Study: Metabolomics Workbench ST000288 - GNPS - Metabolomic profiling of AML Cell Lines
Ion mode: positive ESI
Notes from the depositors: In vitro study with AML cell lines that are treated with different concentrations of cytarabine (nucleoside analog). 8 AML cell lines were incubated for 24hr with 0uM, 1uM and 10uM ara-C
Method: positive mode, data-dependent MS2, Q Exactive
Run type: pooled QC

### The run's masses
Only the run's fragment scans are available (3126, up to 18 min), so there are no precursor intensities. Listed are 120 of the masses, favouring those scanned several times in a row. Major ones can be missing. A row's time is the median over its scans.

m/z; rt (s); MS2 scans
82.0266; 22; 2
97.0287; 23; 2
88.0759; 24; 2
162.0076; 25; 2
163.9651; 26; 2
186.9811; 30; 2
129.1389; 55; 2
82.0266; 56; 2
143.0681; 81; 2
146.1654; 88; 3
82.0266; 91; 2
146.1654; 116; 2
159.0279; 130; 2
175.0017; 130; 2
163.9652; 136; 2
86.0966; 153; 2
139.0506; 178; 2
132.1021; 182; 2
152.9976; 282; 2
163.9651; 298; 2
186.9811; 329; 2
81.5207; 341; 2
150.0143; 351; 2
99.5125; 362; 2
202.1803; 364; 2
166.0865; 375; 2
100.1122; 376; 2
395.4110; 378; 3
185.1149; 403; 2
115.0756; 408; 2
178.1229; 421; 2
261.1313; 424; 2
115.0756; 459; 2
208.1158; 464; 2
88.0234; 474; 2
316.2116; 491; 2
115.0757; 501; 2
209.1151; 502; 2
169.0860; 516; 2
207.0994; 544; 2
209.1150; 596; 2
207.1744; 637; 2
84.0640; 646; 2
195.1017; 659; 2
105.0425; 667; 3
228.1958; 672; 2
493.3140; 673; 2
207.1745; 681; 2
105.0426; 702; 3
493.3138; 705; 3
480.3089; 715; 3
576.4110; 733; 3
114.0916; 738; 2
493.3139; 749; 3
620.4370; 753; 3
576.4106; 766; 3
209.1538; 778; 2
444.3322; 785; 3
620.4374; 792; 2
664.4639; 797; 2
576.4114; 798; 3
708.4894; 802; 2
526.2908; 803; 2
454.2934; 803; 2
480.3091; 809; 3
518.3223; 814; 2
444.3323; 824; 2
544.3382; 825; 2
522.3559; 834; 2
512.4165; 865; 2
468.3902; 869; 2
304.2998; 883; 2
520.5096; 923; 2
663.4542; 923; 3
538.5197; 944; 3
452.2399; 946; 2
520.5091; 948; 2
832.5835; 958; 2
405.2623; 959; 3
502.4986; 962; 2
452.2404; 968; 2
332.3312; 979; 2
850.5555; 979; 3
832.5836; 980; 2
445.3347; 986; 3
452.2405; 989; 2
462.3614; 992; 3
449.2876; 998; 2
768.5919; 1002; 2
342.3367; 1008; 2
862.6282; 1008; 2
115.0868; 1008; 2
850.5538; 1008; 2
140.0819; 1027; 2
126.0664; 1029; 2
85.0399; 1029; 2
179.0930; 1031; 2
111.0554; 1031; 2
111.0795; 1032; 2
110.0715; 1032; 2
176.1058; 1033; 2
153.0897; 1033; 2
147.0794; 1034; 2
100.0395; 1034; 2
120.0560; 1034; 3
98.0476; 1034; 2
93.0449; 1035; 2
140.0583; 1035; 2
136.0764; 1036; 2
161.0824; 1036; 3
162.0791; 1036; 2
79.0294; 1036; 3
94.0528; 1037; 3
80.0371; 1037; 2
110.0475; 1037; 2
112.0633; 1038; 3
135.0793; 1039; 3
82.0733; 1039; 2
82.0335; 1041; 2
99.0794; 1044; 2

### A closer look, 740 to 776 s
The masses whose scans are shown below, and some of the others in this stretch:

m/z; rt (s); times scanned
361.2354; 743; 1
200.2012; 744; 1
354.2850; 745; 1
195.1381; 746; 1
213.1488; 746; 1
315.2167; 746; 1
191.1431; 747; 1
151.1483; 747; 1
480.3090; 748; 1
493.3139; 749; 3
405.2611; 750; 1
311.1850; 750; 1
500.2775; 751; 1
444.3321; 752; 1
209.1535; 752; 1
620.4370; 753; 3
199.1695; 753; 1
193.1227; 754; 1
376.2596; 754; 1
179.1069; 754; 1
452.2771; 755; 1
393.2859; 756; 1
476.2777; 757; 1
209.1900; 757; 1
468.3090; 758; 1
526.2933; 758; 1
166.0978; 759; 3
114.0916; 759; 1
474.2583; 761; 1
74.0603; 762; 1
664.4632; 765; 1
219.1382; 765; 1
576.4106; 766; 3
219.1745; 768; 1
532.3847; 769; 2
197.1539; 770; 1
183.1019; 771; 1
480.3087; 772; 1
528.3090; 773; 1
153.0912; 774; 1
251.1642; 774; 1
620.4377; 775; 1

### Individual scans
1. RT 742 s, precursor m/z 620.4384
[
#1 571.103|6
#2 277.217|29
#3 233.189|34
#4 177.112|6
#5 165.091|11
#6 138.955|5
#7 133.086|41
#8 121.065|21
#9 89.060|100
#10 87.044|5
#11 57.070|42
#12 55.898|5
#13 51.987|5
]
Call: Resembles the [M+NH4]+ spectrum of Nonoxynol-9 (CCCCCCCCCc1ccc(OCCOCCOCCOCCOCCOCCOCCOCCOCCO)cc1, m/z 634.4525); the precursor differs by -CH2. (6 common, 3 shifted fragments) Likely C32H58O10, observed as [M+NH4]+. Treat the relationship as a lead only.
Peaks:
277.217 = C18H29O2+
177.112 = C8H17O4+
165.091 = C10H13O2+
133.086 = C6H13O3+
121.065 = C8H9O+
89.060 = C4H9O2+
87.044 = C4H7O2+
57.070 = C4H9+

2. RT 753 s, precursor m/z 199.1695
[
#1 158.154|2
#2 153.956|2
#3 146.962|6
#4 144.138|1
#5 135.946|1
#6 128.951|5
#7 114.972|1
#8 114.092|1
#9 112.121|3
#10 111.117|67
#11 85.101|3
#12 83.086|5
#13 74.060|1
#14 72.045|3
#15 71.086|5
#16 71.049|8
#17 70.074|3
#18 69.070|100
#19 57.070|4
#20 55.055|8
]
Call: C12H23O2+; most likely C12H22O2 as [M+H]+. No structure assigned.
Peaks:
111.117 = C8H15+ (loss of C4H8O2)
83.086 = C6H11+ (loss of C6H12O2)
71.086 = C5H11+ (loss of C7H12O2)
71.049 = C4H7O+ (loss of C8H16O)
69.070 = C5H9+ (loss of C7H14O2)
55.055 = C4H7+ (loss of C8H16O2)

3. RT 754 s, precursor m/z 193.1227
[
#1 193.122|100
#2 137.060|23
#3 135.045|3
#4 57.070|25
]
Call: C12H17O2+; most likely C12H16O2 as [M+H]+. No structure assigned.
Peaks:
193.122 = precursor
137.060 = C8H9O2+ (loss of C4H8)
135.045 = C8H7O2+ (loss of C4H10)
57.070 = C4H9+ (loss of C8H8O2)
Ranked candidates for C12H16O2 [M+H]+:
10% 3-tert-butyl-4-methoxybenzaldehyde, COc1ccc(C=O)cc1C(C)(C)C
5% 5-tert-butyl-2-methoxybenzaldehyde, COc1ccc(C(C)(C)C)cc1C=O
85% none of these

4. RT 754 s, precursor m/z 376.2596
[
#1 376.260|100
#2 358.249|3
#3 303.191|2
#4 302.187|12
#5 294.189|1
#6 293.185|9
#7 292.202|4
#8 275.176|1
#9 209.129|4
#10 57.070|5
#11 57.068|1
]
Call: [M+H]+ of C21H33N3O3, probably CC(C)(C)C(=O)Nc1cc(NC(=O)C(C)(C)C)cc(NC(=O)C(C)(C)C)c1.
Peaks:
376.260 = precursor
358.249 = C21H32N3O2+ (loss of H2O)
302.187 = C17H24N3O2+ (loss of C4H10O)
293.185 = C16H25N2O3+ (loss of C5H9N)
292.202 = C16H26N3O2+ from *Nc1cc(NC(=O)C(C)(C)C)cc(NC(=O)C(C)(C)C)c1
275.176 = C16H23N2O2+ from *c1cc(NC(=O)C(C)(C)C)cc(NC(=O)C(C)(C)C)c1
209.129 = C11H17N2O2+ (loss of C10H17NO)
57.070 = C4H9+ from *C(C)(C)C
Ranked candidates for C21H33N3O3 [M+H]+:
76% CC(C)(C)C(=O)Nc1cc(NC(=O)C(C)(C)C)cc(NC(=O)C(C)(C)C)c1
24% none of these

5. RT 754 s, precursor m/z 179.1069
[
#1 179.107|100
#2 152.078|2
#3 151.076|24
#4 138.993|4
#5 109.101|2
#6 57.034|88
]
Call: [M+H]+ of C11H14O2; best candidate, uncertain: 1-(4-ethoxyphenyl)propan-1-one, CCOc1ccc(C(=O)CC)cc1.
Peaks:
179.107 = precursor
151.076 = C9H11O2+ (loss of C2H4)
57.034 = C3H5O+ (loss of C8H10O)
Ranked candidates for C11H14O2 [M+H]+:
52% 1-(4-ethoxyphenyl)propan-1-one, CCOc1ccc(C(=O)CC)cc1
48% none of these

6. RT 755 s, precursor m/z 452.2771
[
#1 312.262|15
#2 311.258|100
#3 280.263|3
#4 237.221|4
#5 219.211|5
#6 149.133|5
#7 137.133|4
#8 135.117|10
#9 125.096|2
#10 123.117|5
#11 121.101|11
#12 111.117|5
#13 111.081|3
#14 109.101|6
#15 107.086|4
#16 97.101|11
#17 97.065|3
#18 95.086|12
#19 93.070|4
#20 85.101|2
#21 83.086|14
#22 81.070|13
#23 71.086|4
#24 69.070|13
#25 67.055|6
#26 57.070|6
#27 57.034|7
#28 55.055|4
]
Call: lysophosphatidylethanolamine; LPE 16:1; C21H42NO7P; [M+H]+.
Peaks:
311.258 = C19H35O3+ (loss of C2H8NO4P)
237.221 = C16H29O+
219.211 = C16H27+
149.133 = C11H17+
135.117 = C10H15+
123.117 = C9H15+
121.101 = C9H13+
111.117 = C8H15+
109.101 = C8H13+
97.101 = C7H13+
95.086 = C7H11+
83.086 = C6H11+
81.070 = C6H9+
69.070 = C5H9+
67.055 = C5H7+
57.070 = C4H9+
57.034 = C3H5O+

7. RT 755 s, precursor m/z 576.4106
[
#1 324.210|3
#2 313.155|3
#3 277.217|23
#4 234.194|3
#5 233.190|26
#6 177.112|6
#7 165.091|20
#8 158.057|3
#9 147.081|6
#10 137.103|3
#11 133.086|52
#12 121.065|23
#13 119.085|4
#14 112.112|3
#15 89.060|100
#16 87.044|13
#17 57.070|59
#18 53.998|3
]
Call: [M+NH4]+ of C30H54O9; best candidate, uncertain: Anapoe-X-114, CC(C)(C)CC(C)(C)c1ccc(OCCOCCOCCOCCOCCOCCOCCOCCO)cc1.
Peaks:
277.217 = C18H29O2+
233.190 = C16H25O+
177.112 = C8H17O4+
165.091 = C10H13O2+
147.081 = C10H11O+
133.086 = C6H13O3+
121.065 = C8H9O+
89.060 = C4H9O2+
87.044 = C4H7O2+
57.070 = C4H9+
Ranked candidates for C30H54O9 [M+NH4]+:
51% Anapoe-X-114, CC(C)(C)CC(C)(C)c1ccc(OCCOCCOCCOCCOCCOCCOCCOCCO)cc1
11% CCCCCCCCc1ccc(OCCOCCOCCOCCOCCOCCOCCOCCO)cc1
38% none of these

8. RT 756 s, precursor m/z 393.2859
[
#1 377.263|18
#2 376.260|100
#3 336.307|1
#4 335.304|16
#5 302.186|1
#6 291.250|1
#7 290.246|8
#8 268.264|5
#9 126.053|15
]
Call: Appears at about the same time as scan 4, and the two masses fit one molecule, C21H33N3O3, as [M+H]+ there and [M+NH4]+ here. That would make the ion C21H37N4O3+.
Peaks:
376.260 = C21H34N3O3+ (loss of NH3)
268.264 = C17H34NO+ (loss of C4H3N3O2)
Ranked candidates for C21H33N3O3 [M+NH4]+:
19% CC(C)(C)C(=O)Nc1cc(NC(=O)C(C)(C)C)cc(NC(=O)C(C)(C)C)c1
4% 1-N,3-N,5-N-tributylbenzene-1,3,5-tricarboxamide, CCCCNC(=O)c1cc(C(=O)NCCCC)cc(C(=O)NCCCC)c1
77% none of these

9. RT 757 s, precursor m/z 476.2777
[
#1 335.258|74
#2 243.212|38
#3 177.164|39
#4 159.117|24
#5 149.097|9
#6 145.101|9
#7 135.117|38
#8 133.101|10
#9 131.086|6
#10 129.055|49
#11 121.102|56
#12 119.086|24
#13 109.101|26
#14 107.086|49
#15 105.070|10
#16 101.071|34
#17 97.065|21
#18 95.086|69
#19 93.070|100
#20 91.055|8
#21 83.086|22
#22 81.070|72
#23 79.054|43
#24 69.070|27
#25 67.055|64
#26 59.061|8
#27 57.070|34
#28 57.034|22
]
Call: Level 3: LPE 18:3 | C23H42NO7P | [M+H]+. Double-bond position and branching are not determined.
Peaks:
335.258 = C21H35O3+ (loss of C2H8NO4P)
243.212 = C18H27+
177.164 = C13H21+
159.117 = C12H15+
149.097 = C10H13O+
145.101 = C11H13+
135.117 = C10H15+
133.101 = C10H13+
131.086 = C10H11+
129.055 = C6H9O3+
121.102 = C9H13+
119.086 = C9H11+
109.101 = C8H13+
107.086 = C8H11+
105.070 = C8H9+
97.065 = C6H9O+
95.086 = C7H11+
93.070 = C7H9+
91.055 = C7H7+
83.086 = C6H11+
81.070 = C6H9+
79.054 = C6H7+
69.070 = C5H9+
67.055 = C5H7+
57.070 = C4H9+
57.034 = C3H5O+

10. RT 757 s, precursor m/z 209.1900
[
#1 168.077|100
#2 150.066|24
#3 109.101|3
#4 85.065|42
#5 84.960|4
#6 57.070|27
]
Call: Tentative composition C14H25O+. Some main peaks are unassigned, so the spectrum may be mixed.

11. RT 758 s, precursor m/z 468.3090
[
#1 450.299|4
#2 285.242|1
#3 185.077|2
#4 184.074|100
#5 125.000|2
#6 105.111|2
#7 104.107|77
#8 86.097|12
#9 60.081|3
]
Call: Fragments are those of a lysophosphatidylcholine. Mass fits LPC 14:0, C22H46NO7P, as [M+H]+. The spectrum gives chain length, not branching or attachment site.
Peaks:
184.074 = C5H15NO4P+
104.107 = C5H14NO+
86.097 = C5H12N+

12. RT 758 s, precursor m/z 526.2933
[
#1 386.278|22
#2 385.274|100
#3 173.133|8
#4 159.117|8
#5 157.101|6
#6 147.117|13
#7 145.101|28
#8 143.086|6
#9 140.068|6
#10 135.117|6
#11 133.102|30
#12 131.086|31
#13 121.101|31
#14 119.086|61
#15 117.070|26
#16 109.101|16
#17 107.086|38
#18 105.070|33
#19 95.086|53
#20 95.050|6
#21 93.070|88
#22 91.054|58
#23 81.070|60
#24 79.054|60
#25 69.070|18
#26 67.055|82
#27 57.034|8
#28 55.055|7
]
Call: Lipid: LPE 22:6 (C27H44NO7P, [M+H]+).
Peaks:
385.274 = C25H37O3+ (loss of C2H8NO4P)
173.133 = C13H17+
159.117 = C12H15+
157.101 = C12H13+
147.117 = C11H15+
145.101 = C11H13+
143.086 = C11H11+
135.117 = C10H15+
133.102 = C10H13+
131.086 = C10H11+
121.101 = C9H13+
119.086 = C9H11+
117.070 = C9H9+
109.101 = C8H13+
107.086 = C8H11+
105.070 = C8H9+
95.086 = C7H11+
95.050 = C6H7O+
93.070 = C7H9+
91.054 = C7H7+
81.070 = C6H9+
79.054 = C6H7+
69.070 = C5H9+
67.055 = C5H7+
57.034 = C3H5O+
55.055 = C4H7+

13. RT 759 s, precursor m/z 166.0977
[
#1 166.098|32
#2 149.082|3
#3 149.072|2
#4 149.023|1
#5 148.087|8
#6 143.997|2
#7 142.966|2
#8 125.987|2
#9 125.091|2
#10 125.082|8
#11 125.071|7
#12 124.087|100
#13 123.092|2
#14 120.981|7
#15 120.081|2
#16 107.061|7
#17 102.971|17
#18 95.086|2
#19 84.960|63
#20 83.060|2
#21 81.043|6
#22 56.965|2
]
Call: Tentative composition C8H12N3O+.
Peaks:
166.098 = precursor
148.087 = C8H10N3+ (loss of H2O)
125.071 = C6H9N2O+ (loss of C2H3N)
124.087 = C6H10N3+ (loss of C2H2O)
107.061 = C6H7N2+ (loss of C2H5NO)
Ranked candidates for C8H11N3O [M+H]+:
4% N-(4,6-dimethylpyrimidin-2-yl)acetamide, CC(=O)Nc1nc(C)cc(C)n1
3% 1-(4,6-dimethyl-1,3,5-triazin-2-yl)propan-2-one, CC(=O)Cc1nc(C)nc(C)n1
3% N-(2,6-dimethylpyrimidin-4-yl)acetamide, CC(=O)Nc1cc(C)nc(C)n1 (in silico)
90% none of these

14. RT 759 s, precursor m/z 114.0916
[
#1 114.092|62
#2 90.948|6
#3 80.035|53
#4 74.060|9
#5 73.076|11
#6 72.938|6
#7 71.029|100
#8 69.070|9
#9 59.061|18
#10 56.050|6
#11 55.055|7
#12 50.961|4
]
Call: Tentative composition C6H12NO+. Some main peaks are unassigned, so the spectrum may be mixed.

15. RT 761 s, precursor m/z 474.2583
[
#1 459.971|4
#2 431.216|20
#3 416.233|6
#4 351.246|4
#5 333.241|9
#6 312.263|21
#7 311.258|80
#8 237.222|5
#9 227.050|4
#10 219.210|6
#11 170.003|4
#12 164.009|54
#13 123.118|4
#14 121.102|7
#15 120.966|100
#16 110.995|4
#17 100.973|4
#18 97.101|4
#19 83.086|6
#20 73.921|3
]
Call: Ion formula C21H42NNaO7P+; adduct and structure open.
Peaks:
431.216 = C19H37NaO7P+ (loss of C2H5N)
333.241 = C19H34NaO3+ (loss of C2H8NO4P)
311.258 = C19H35O3+ (loss of C2H7NNaO4P)
237.222 = C16H29O+
219.210 = C16H27+
164.009 = C2H8NNaO4P+
123.118 = C9H15+
121.102 = C9H13+
97.101 = C7H13+
83.086 = C6H11+

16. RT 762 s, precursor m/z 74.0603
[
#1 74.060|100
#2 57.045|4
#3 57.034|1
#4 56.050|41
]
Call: C3H8NO+; most likely C3H7NO as [M+H]+. No structure assigned. A better scan would help confirm this.
Peaks:
74.060 = precursor
56.050 = C3H6N+ (loss of H2O)
Ranked candidates for C3H7NO [M+H]+:
24% Acetone oxime, CC(C)=NO
3% 2-aminoprop-2-en-1-ol, C=C(N)CO
3% 1-methylaziridin-2-ol, CN1CC1O
70% none of these

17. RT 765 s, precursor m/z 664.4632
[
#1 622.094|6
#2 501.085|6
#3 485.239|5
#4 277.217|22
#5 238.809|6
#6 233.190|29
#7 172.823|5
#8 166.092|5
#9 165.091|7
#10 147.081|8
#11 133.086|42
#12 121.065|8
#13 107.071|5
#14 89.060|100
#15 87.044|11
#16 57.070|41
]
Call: [M+NH4]+ of C34H62O11; best candidate, uncertain: Oxtoxynol-10, CC(C)(C)CC(C)(C)c1ccc(OCCOCCOCCOCCOCCOCCOCCOCCOCCOCCO)cc1.
Peaks:
277.217 = C18H29O2+
233.190 = C16H25O+
165.091 = C10H13O2+
147.081 = C10H11O+
133.086 = C6H13O3+
121.065 = C8H9O+
107.071 = C4H11O3+
89.060 = C4H9O2+
87.044 = C4H7O2+
57.070 = C4H9+
Ranked candidates for C34H62O11 [M+NH4]+:
53% Oxtoxynol-10, CC(C)(C)CC(C)(C)c1ccc(OCCOCCOCCOCCOCCOCCOCCOCCOCCOCCO)cc1
7% CCCCCCCCc1ccc(OCCOCCOCCOCCOCCOCCOCCOCCOCCOCCO)cc1
40% none of these

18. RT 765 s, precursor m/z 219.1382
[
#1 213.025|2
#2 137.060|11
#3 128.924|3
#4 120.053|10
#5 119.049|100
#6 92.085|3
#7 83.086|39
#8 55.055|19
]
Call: Ion formula C14H19O2+; adduct and structure open.
Peaks:
137.060 = C8H9O2+ (loss of C6H10)
119.049 = C8H7O+ (loss of C6H12O)
83.086 = C6H11+ (loss of C8H8O2)
55.055 = C4H7+ (loss of C10H12O2)
Ranked candidates for C14H18O2 [M+H]+:
7% 2-(cyclohexyloxymethyl)benzaldehyde, O=Cc1ccccc1COC1CCCCC1
7% CCC=CCCOC(=O)c1ccc(C)cc1 (in silico)
4% [(Z)-hex-3-enyl] 2-methylbenzoate, CCC=CCCOC(=O)c1ccccc1C
82% none of these

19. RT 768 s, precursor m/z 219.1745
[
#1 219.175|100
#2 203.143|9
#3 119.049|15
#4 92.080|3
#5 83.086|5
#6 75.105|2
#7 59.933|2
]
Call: C15H23O+; most likely C15H22O as [M+H]+. No structure assigned.
Peaks:
219.175 = precursor
203.143 = C14H19O+ (loss of CH4)
119.049 = C8H7O+ (loss of C7H16)
83.086 = C6H11+ (loss of C9H12O)

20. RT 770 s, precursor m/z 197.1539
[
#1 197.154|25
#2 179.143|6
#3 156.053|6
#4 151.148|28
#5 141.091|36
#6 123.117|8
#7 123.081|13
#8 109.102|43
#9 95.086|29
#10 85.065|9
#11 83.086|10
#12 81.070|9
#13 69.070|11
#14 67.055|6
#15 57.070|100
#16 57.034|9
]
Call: Ion formula C12H21O2+; adduct and structure open.
Peaks:
197.154 = precursor
179.143 = C12H19O+ (loss of H2O)
151.148 = C11H19+ (loss of CH2O2)
141.091 = C8H13O2+ (loss of C4H8)
123.117 = C9H15+ (loss of C3H6O2)
123.081 = C8H11O+ (loss of C4H10O)
109.102 = C8H13+ (loss of C4H8O2)
95.086 = C7H11+ (loss of C5H10O2)
85.065 = C5H9O+ (loss of C7H12O)
83.086 = C6H11+ (loss of C6H10O2)
81.070 = C6H9+ (loss of C6H12O2)
69.070 = C5H9+ (loss of C7H12O2)
67.055 = C5H7+ (loss of C7H14O2)
57.070 = C4H9+ (loss of C8H12O2)
57.034 = C3H5O+ (loss of C9H16O)

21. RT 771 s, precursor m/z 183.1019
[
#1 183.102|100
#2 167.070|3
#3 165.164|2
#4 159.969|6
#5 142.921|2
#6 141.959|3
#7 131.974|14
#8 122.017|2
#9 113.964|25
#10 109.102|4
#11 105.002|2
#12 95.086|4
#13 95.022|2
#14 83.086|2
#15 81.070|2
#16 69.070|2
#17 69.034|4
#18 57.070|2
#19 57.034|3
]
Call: Tentative composition C10H15O3+. The call may need more than this one scan.

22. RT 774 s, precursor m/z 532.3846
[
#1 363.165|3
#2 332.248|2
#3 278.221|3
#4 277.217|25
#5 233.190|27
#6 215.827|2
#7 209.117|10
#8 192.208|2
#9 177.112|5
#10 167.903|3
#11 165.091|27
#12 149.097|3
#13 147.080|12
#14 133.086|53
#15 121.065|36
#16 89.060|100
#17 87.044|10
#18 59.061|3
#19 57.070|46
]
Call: [M+NH4]+ of C28H50O8, probably CC(C)(C)CC(C)(C)c1ccc(OCCOCCOCCOCCOCCOCCOCCO)cc1.
Peaks:
277.217 = C18H29O2+ from *CCOCCOc1ccc(C(C)(C)CC(C)(C)C)cc1
233.190 = C16H25O+ from *CCOc1ccc(C(C)(C)CC(C)(C)C)cc1
209.117 = C12H17O3+
165.091 = C10H13O2+
147.080 = C10H11O+
121.065 = C8H9O+
87.044 = C4H7O2+
57.070 = C4H9+ from *C(C)(C)C
Ranked candidates for C28H50O8 [M+NH4]+:
78% CC(C)(C)CC(C)(C)c1ccc(OCCOCCOCCOCCOCCOCCOCCO)cc1
22% none of these

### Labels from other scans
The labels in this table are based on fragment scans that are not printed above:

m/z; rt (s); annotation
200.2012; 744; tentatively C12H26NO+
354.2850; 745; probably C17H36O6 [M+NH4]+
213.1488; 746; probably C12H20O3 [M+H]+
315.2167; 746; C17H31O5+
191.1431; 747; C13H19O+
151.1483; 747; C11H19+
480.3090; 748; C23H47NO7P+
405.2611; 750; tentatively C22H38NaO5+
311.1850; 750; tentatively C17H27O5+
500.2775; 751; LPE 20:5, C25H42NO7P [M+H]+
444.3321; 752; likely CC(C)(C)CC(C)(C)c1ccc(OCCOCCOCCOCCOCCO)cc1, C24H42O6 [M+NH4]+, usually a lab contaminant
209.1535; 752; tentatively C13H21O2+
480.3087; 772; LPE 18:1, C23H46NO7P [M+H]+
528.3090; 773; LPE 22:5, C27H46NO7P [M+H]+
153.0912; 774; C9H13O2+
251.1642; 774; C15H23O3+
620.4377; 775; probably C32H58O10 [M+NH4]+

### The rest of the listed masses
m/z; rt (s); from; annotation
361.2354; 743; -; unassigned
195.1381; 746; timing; probably [M+H-H2O]+ of the molecule that gives 213.1488 (C12H20O3)
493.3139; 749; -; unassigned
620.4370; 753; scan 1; probably C32H58O10 [M+NH4]+
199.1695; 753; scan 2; probably C12H22O2 [M+H]+
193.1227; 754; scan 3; probably C12H16O2 [M+H]+
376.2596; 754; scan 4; likely CC(C)(C)C(=O)Nc1cc(NC(=O)C(C)(C)C)cc(NC(=O)C(C)(C)C)c1, C21H33N3O3 [M+H]+, usually a lab contaminant
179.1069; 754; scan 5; tentatively 1-(4-ethoxyphenyl)propan-1-one, C11H14O2 [M+H]+
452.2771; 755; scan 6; LPE 16:1, C21H42NO7P [M+H]+
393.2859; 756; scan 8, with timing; probably [M+NH4]+ of the molecule that gives 376.2596 (C21H33N3O3), usually a lab contaminant
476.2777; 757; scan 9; LPE 18:3, C23H42NO7P [M+H]+
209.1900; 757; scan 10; tentatively C14H25O+ (the spectrum may be mixed)
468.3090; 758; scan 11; LPC 14:0, C22H46NO7P [M+H]+
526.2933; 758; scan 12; LPE 22:6, C27H44NO7P [M+H]+
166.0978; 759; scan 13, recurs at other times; tentatively C8H12N3O+ (perhaps background, or a peak's tail)
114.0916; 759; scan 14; tentatively C6H12NO+ (the spectrum may be mixed)
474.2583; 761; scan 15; C21H42NNaO7P+
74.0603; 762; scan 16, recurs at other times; probably C3H7NO [M+H]+ (perhaps background, or a peak's tail)
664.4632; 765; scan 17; tentatively Oxtoxynol-10, C34H62O11 [M+NH4]+, usually a lab contaminant
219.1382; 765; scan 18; C14H19O2+
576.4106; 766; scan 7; tentatively Anapoe-X-114, C30H54O9 [M+NH4]+, usually a lab contaminant
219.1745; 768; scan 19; probably C15H22O [M+H]+
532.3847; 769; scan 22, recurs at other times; likely CC(C)(C)CC(C)(C)c1ccc(OCCOCCOCCOCCOCCOCCOCCO)cc1, C28H50O8 [M+NH4]+, usually a lab contaminant (perhaps background, or a peak's tail)
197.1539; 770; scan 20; C12H21O2+
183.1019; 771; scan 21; tentatively C10H15O3+

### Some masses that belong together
- At 746 s, 2 masses probably come from one molecule, C12H20O3: 213.1488 [M+H]+ and 195.1381 [M+H-H2O]+.
- At 754 s, 2 masses probably come from one molecule, likely CC(C)(C)C(=O)Nc1cc(NC(=O)C(C)(C)C)cc(NC(=O)C(C)(C)C)c1 (C21H33N3O3), usually a lab contaminant: 376.2596 [M+H]+ and 393.2859 [M+NH4]+.